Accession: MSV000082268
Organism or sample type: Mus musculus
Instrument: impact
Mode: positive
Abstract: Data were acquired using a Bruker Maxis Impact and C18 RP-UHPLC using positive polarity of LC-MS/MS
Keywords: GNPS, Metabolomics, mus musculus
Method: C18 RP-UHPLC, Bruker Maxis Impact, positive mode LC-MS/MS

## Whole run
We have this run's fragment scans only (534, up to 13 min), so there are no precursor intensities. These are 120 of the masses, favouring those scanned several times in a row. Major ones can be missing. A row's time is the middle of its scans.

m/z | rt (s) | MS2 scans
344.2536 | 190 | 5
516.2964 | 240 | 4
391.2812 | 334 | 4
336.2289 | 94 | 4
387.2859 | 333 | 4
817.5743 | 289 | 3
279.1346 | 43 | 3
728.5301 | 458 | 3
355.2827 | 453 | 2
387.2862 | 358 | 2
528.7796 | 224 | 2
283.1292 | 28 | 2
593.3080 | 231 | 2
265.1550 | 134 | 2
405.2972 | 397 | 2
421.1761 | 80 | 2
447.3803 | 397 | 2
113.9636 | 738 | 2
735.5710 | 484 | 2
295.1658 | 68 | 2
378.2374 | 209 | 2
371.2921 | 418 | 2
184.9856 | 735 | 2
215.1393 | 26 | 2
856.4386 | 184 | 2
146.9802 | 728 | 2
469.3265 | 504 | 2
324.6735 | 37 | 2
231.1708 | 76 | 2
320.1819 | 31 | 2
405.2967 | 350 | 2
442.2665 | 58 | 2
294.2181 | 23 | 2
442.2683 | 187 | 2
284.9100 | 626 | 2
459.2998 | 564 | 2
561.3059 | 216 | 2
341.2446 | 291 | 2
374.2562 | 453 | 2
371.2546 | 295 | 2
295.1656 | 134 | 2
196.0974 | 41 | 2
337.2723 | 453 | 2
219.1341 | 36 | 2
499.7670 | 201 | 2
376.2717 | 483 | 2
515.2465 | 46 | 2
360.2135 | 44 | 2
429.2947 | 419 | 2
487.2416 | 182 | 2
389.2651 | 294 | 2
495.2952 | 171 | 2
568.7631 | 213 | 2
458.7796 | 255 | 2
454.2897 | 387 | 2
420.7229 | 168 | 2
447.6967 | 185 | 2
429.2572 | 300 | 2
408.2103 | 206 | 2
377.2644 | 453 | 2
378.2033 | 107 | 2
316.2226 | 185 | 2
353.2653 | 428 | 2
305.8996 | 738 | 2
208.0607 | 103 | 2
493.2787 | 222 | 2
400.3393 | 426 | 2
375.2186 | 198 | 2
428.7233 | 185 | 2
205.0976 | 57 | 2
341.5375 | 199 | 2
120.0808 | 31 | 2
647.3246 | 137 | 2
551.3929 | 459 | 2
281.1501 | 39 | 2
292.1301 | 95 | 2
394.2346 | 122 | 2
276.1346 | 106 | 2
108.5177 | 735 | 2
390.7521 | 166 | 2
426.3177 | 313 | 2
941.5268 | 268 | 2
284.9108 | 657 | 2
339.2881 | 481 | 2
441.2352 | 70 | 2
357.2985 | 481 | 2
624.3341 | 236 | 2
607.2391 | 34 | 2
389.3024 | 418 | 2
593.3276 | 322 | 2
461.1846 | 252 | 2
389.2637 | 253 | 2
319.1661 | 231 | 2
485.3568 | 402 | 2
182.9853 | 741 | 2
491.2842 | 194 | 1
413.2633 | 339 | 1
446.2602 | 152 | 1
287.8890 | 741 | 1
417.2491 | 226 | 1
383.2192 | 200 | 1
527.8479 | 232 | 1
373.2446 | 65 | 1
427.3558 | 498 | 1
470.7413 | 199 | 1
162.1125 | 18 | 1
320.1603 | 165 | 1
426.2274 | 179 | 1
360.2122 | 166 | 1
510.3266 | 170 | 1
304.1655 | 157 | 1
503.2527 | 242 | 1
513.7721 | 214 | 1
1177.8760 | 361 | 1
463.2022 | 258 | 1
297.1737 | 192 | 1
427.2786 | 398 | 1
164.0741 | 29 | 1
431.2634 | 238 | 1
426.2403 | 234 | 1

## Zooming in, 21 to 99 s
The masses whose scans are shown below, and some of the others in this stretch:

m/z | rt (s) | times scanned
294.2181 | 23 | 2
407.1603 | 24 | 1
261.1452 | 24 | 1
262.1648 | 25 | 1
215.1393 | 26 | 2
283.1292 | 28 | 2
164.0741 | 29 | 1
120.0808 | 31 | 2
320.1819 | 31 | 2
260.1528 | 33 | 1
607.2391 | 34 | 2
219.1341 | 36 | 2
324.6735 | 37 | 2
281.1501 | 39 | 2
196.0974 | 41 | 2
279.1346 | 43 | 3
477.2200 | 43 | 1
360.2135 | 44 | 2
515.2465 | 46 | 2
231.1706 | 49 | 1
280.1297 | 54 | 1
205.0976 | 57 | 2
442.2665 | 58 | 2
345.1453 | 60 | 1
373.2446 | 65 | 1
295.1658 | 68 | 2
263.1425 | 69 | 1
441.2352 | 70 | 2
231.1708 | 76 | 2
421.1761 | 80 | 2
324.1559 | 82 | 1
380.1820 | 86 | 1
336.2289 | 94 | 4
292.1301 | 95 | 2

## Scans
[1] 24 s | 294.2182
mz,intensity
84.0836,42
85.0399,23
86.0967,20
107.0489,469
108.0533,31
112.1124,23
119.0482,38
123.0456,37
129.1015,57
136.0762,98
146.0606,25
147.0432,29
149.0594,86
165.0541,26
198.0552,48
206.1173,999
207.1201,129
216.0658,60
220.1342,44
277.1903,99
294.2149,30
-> Tentative composition C16H28N3O2+.
Ranked candidates for C16H27N3O2 [M+H]+: NCCCCNCCCNC(=O)CCc1ccc(O)cc1 (in silico) (0.15); other (0.85)
Annotated peaks: 294.2149 = C16H28N3O2+ (precursor); 277.1903 = C16H25N2O2+; 206.1173 = C12H16NO2+; 149.0594 = C9H9O2+; 136.0762 = C8H10NO+; 107.0489 = C7H7O+

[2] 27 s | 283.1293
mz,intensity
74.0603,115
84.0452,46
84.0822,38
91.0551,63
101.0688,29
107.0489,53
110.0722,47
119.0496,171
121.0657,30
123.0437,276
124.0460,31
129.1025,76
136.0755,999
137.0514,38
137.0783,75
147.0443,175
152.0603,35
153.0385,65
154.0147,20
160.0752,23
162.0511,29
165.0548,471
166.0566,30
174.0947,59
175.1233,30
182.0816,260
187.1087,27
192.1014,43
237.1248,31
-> Tentatively Thr-Tyr, CC(O)C(N)C(=O)NC(Cc1ccc(O)cc1)C(=O)O or a related isomer (C13H18N2O5, [M+H]+). Class: Carboxylic acids and derivatives.
Annotated peaks: 192.1014 = C11H14NO2+; 182.0816 = C9H12NO3+; 165.0548 = C9H9O3+; 147.0443 = C9H7O2+; 136.0755 = C8H10NO+; 123.0437 = C7H7O2+; 119.0496 = C8H7O+; 107.0489 = C7H7O+; 91.0551 = C7H7+; 84.0452 = C4H6NO+; 74.0603 = C3H8NO+

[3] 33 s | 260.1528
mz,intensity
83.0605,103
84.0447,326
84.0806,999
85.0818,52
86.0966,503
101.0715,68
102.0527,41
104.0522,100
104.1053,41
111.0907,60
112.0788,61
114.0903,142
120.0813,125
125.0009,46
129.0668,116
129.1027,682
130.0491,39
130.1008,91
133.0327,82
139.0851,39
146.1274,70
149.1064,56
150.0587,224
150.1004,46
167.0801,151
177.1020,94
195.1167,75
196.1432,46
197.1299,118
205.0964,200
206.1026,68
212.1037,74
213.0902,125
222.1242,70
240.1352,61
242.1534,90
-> Small ions: 146.1274 C6H16N3O+, 101.0715 C4H9N2O+, 86.0966 C5H12N+, 84.0806 C5H10N+, 84.0447 C4H6NO+, 83.0605 C4H7N2+. Commonly read as 86.0966 (leucine or isoleucine immonium), 84.0806 (lysine or pipecolate immonium), 84.0447 (glutamate or glutamine fragment), though other structures fit. No formula scored well. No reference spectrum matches.

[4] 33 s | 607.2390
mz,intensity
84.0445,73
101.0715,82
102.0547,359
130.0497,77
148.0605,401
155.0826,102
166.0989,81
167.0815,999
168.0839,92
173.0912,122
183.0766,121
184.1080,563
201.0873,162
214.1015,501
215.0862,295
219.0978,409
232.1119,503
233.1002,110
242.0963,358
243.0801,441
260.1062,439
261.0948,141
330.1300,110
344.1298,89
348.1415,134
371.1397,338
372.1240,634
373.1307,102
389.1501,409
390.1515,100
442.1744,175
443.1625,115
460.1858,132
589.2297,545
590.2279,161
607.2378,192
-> [M+H]+ of C23H38N6O11S; probably CSCCC(NC(=O)C(N)CCC(N)=O)C(=O)NC(CCC(=O)O)C(=O)NC(C)C(=O)NC(CCC(=O)O)C(=O)O or a near isomer.
Annotated peaks: 607.2378 = C23H39N6O11S+ (precursor); 589.2297 = C23H37N6O10S+; 173.0912 = C7H13N2O3+; 167.0815 = C8H11N2O2+; 166.0989 = C5H16N3OS+; 155.0826 = C12H11+; 130.0497 = C5H8NO3+; 102.0547 = C4H8NO2+; 101.0715 = C4H9N2O+; 84.0445 = C4H6NO+

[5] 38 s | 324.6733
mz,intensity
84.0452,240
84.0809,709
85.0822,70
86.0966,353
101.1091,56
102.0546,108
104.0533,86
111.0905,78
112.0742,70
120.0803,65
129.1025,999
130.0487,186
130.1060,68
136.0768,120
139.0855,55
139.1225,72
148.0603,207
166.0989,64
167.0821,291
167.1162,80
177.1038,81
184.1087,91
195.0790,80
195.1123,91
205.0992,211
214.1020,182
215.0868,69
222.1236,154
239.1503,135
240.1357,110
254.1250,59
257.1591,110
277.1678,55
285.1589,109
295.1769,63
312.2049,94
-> Small ions: 102.0546 C4H8NO2+, 86.0966 C5H12N+, 84.0809 C5H10N+, 84.0452 C4H6NO+. Commonly read as 86.0966 (leucine or isoleucine immonium), 84.0809 (lysine or pipecolate immonium), 84.0452 (glutamate or glutamine fragment), though other structures fit. No formula scored well. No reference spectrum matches.

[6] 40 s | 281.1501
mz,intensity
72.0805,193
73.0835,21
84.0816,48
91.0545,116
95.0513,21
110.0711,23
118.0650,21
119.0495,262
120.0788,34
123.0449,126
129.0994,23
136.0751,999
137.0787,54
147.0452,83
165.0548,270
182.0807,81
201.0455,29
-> Ion C14H21N2O4+, likely [M+H]+ of C14H20N2O4; structure open. Class: Carboxylic acids and derivatives.
Annotated peaks: 182.0807 = C9H12NO3+; 165.0548 = C9H9O3+; 136.0751 = C8H10NO+; 123.0449 = C7H7O2+; 119.0495 = C8H7O+; 91.0545 = C7H7+; 84.0816 = C5H10N+; 72.0805 = C4H10N+

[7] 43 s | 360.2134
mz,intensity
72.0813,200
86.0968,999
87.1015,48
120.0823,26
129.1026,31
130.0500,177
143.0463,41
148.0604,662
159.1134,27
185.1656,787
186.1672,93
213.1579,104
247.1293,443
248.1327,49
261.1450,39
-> Ion C16H30N3O6+, likely [M+H]+ of C16H29N3O6; structure open. Class: Polypeptides.
Ranked candidates for C16H29N3O6 [M+H]+: Leu-Val-Glu, CC(C)CC(N)C(=O)NC(C(=O)NC(CCC(=O)O)C(=O)O)C(C)C (0.18); Ile-Val-Glu, CCC(C)C(N)C(=O)NC(C(=O)NC(CCC(=O)O)C(=O)O)C(C)C (0.09); Val-Leu-Glu, CC(C)CC(NC(=O)C(N)C(C)C)C(=O)NC(CCC(=O)O)C(=O)O (0.04); other (0.69)
Annotated peaks: 213.1579 = C11H21N2O2+; 148.0604 = C5H10NO4+; 130.0500 = C5H8NO3+; 86.0968 = C5H12N+; 72.0813 = C4H10N+

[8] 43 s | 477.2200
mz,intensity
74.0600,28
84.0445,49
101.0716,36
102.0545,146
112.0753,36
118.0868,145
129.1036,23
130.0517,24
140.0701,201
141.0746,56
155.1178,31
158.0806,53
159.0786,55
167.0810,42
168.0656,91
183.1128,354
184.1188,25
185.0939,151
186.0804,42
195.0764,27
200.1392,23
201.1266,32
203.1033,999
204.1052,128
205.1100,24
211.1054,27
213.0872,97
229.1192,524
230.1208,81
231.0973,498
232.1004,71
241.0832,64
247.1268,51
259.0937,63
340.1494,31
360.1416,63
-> Ion C19H33N4O10+, likely [M+H]+ of C19H32N4O10; structure open. Class: Polypeptides.
Ranked candidates for C19H32N4O10 [M+H]+: CC(C)C(NC(=O)C(CCC(=O)O)NC(=O)C(CCC(=O)O)NC(=O)C(N)C(C)O)C(=O)O (in silico) (0.14); other (0.86)
Annotated peaks: 247.1268 = C10H19N2O5+; 241.0832 = C15H13O3+; 185.0939 = C13H13O+; 183.1128 = C9H15N2O2+; 168.0656 = C8H10NO3+; 167.0810 = C8H11N2O2+; 159.0786 = C11H11O+; 158.0806 = C7H12NO3+; 140.0701 = C7H10NO2+; 118.0868 = C5H12NO2+; 102.0545 = C4H8NO2+; 84.0445 = C4H6NO+

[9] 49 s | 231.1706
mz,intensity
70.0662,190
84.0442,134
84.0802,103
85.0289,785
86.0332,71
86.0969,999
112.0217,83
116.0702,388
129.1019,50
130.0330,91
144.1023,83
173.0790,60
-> Tentatively ValylIsoleucine, CCC(C)C(NC(=O)C(N)C(C)C)C(=O)O or a related isomer (C11H22N2O3, [M+H]+). Class: Carboxylic acids and derivatives.
Annotated peaks: 144.1023 = C7H14NO2+; 116.0702 = C5H10NO2+; 86.0969 = C5H12N+; 85.0289 = C4H5O2+; 84.0802 = C5H10N+; 84.0442 = C4H6NO+; 70.0662 = C4H8N+

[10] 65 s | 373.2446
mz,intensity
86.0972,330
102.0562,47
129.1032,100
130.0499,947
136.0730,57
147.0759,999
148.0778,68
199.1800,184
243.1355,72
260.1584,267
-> Ion C17H33N4O5+, likely [M+H]+ of C17H32N4O5; structure open. Class: Polypeptides.
Ranked candidates for C17H32N4O5 [M+H]+: Leu-Leu-Gln, CC(C)CC(N)C(=O)NC(CC(C)C)C(=O)NC(CCC(N)=O)C(=O)O (0.12); Ile-Ile-Gln, CCC(C)C(N)C(=O)NC(C(=O)NC(CCC(N)=O)C(=O)O)C(C)CC (0.09); Leu-Ile-Gln, CCC(C)C(NC(=O)C(N)CC(C)C)C(=O)NC(CCC(N)=O)C(=O)O (0.08); Ile-Leu-Gln, CCC(C)C(N)C(=O)NC(CC(C)C)C(=O)NC(CCC(N)=O)C(=O)O (0.07); other (0.64)
Annotated peaks: 260.1584 = C11H22N3O4+; 199.1800 = C11H23N2O+; 147.0759 = C5H11N2O3+; 130.0499 = C5H8NO3+; 86.0972 = C5H12N+

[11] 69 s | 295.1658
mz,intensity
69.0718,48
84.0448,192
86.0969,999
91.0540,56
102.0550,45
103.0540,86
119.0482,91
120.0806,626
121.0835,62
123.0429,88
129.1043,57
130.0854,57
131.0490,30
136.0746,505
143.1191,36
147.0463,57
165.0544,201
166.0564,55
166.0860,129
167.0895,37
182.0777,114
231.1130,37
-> Tentatively H-Leu-Tyr-OH, CC(C)CC(N)C(=O)NC(Cc1ccc(O)cc1)C(=O)O or a related isomer (C15H22N2O4, [M+H]+). Class: Carboxylic acids and derivatives.
Annotated peaks: 166.0860 = C9H12NO2+; 165.0544 = C9H9O3+; 136.0746 = C8H10NO+; 130.0854 = C6H12NO2+; 123.0429 = C7H7O2+; 119.0482 = C8H7O+; 103.0540 = C8H7+; 102.0550 = C4H8NO2+; 91.0540 = C7H7+; 86.0969 = C5H12N+; 84.0448 = C4H6NO+

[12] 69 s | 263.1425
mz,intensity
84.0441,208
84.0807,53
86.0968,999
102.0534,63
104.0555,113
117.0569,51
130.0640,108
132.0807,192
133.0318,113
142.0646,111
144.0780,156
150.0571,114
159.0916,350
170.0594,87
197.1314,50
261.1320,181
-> Tentatively Leu-met, CSCCC(NC(=O)C(N)CC(C)C)C(=O)O or a related isomer (C11H22N2O3S, [M+H]+). Class: Carboxylic acids and derivatives.
Annotated peaks: 159.0916 = C10H11N2+; 150.0571 = C5H12NO2S+; 144.0780 = C10H10N+; 142.0646 = C10H8N+; 133.0318 = C5H9O2S+; 132.0807 = C9H10N+; 130.0640 = C9H8N+; 102.0534 = C4H8NO2+; 86.0968 = C5H12N+; 84.0807 = C5H10N+; 84.0441 = C4H6NO+

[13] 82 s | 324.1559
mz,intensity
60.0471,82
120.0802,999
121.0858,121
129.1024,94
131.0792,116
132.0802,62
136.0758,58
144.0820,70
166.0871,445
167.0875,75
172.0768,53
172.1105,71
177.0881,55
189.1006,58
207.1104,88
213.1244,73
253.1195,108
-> [M+H]+ of C15H21N3O5; probably Ala-Ser-Phe, CC(N)C(=O)NC(CO)C(=O)NC(Cc1ccccc1)C(=O)O or a near isomer.
Annotated peaks: 207.1104 = C11H15N2O2+; 189.1006 = C11H13N2O+; 172.1105 = C12H14N+; 136.0758 = C8H10NO+; 132.0802 = C9H10N+; 131.0792 = C5H11N2O2+

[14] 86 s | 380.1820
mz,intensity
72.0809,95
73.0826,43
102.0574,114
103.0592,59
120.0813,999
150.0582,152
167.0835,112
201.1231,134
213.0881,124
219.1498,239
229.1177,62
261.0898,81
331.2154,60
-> Tentatively Asp-Val-Phe, CC(C)C(NC(=O)C(N)CC(=O)O)C(=O)NC(Cc1ccccc1)C(=O)O or a related isomer (C18H25N3O6, [M+H]+).
Annotated peaks: 229.1177 = C10H17N2O4+; 219.1498 = C13H19N2O+; 201.1231 = C9H17N2O3+; 167.0835 = C13H11+; 72.0809 = C4H10N+

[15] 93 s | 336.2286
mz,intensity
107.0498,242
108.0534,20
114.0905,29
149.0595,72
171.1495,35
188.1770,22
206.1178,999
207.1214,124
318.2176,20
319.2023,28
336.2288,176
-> Ion C18H30N3O3+, likely [M+H]+ of C18H29N3O3; structure open. Class: Phenols.
Ranked candidates for C18H29N3O3 [M+H]+: CC(=O)NCCCCNCCCNC(=O)CCc1ccc(O)cc1 (in silico) (0.22); other (0.78)
Annotated peaks: 336.2288 = C18H30N3O3+ (precursor); 206.1178 = C12H16NO2+; 149.0595 = C9H9O2+; 107.0498 = C7H7O+

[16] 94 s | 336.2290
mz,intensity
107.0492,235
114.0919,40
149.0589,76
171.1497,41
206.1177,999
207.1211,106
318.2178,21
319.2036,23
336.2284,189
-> Ion C18H30N3O3+, likely [M+H]+ of C18H29N3O3; structure open. Class: Phenols.
Ranked candidates for C18H29N3O3 [M+H]+: CC(=O)NCCCCNCCCNC(=O)CCc1ccc(O)cc1 (in silico) (0.22); other (0.78)
Annotated peaks: 336.2284 = C18H30N3O3+ (precursor); 206.1177 = C12H16NO2+; 171.1497 = C9H19N2O+; 149.0589 = C9H9O2+; 107.0492 = C7H7O+

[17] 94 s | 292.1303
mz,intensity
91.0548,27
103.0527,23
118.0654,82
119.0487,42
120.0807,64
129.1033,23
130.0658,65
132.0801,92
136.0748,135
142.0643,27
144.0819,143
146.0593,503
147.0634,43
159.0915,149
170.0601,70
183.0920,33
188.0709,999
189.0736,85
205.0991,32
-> Tentatively NC(CO)C(=O)NC(Cc1c[nH]c2ccccc12)C(=O)O or a related isomer (C14H17N3O4, [M+H]+). Class: Carboxylic acids and derivatives.
Annotated peaks: 188.0709 = C11H10NO2+; 170.0601 = C11H8NO+; 159.0915 = C10H11N2+; 146.0593 = C9H8NO+; 136.0748 = C8H10NO+; 132.0801 = C9H10N+; 130.0658 = C9H8N+; 119.0487 = C8H7O+; 118.0654 = C8H8N+

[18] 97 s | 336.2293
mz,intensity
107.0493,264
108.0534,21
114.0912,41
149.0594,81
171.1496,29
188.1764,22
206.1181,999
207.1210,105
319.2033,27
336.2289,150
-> Ion C18H30N3O3+, likely [M+H]+ of C18H29N3O3; structure open. Class: Phenols.
Ranked candidates for C18H29N3O3 [M+H]+: CC(=O)NCCCCNCCCNC(=O)CCc1ccc(O)cc1 (in silico) (0.22); other (0.78)
Annotated peaks: 336.2289 = C18H30N3O3+ (precursor); 206.1181 = C12H16NO2+; 149.0594 = C9H9O2+; 114.0912 = C6H12NO+; 107.0493 = C7H7O+

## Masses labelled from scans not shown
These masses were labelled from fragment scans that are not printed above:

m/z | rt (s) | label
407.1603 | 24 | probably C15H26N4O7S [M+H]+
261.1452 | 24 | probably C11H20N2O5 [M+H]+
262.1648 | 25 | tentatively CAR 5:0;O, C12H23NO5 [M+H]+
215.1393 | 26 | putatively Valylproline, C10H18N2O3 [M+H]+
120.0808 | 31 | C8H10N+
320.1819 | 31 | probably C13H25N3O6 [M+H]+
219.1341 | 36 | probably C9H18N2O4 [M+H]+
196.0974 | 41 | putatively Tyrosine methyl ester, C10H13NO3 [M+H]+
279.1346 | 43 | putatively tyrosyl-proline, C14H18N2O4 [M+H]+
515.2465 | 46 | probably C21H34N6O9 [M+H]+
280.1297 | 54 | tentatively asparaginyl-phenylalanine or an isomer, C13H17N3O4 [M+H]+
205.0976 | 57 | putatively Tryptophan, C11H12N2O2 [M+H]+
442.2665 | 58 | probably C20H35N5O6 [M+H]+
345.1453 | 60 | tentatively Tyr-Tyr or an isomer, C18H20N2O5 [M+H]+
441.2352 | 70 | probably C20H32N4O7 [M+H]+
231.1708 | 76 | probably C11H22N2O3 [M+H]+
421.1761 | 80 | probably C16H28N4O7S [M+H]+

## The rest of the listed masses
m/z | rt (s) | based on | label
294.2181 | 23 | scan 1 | tentatively C16H28N3O2+
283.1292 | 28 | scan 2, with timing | tentatively Thr-Tyr or an isomer, C13H18N2O5 [M+H]+, though it may just be [M+Na]+ of the molecule that gives 261.1452 (C11H20N2O5)
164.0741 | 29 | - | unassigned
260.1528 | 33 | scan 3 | unassigned
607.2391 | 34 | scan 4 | likely CSCCC(NC(=O)C(N)CCC(N)=O)C(=O)NC(CCC(=O)O)C(=O)NC(C)C(=O)NC(CCC(=O)O)C(=O)O or an isomer, C23H38N6O11S [M+H]+
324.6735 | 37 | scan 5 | unassigned
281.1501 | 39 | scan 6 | probably C14H20N2O4 [M+H]+
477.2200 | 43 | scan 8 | probably C19H32N4O10 [M+H]+
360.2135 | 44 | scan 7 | probably C16H29N3O6 [M+H]+
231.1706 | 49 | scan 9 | tentatively ValylIsoleucine or an isomer, C11H22N2O3 [M+H]+
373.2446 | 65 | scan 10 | probably C17H32N4O5 [M+H]+
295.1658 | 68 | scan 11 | tentatively H-Leu-Tyr-OH or an isomer, C15H22N2O4 [M+H]+
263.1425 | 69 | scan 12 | tentatively Leu-met or an isomer, C11H22N2O3S [M+H]+
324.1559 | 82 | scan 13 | likely Ala-Ser-Phe or an isomer, C15H21N3O5 [M+H]+
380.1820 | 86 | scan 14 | tentatively Asp-Val-Phe or an isomer, C18H25N3O6 [M+H]+
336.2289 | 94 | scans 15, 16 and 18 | probably C18H29N3O3 [M+H]+
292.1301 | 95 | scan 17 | tentatively NC(CO)C(=O)NC(Cc1c[nH]c2ccccc12)C(=O)O or an isomer, C14H17N3O4 [M+H]+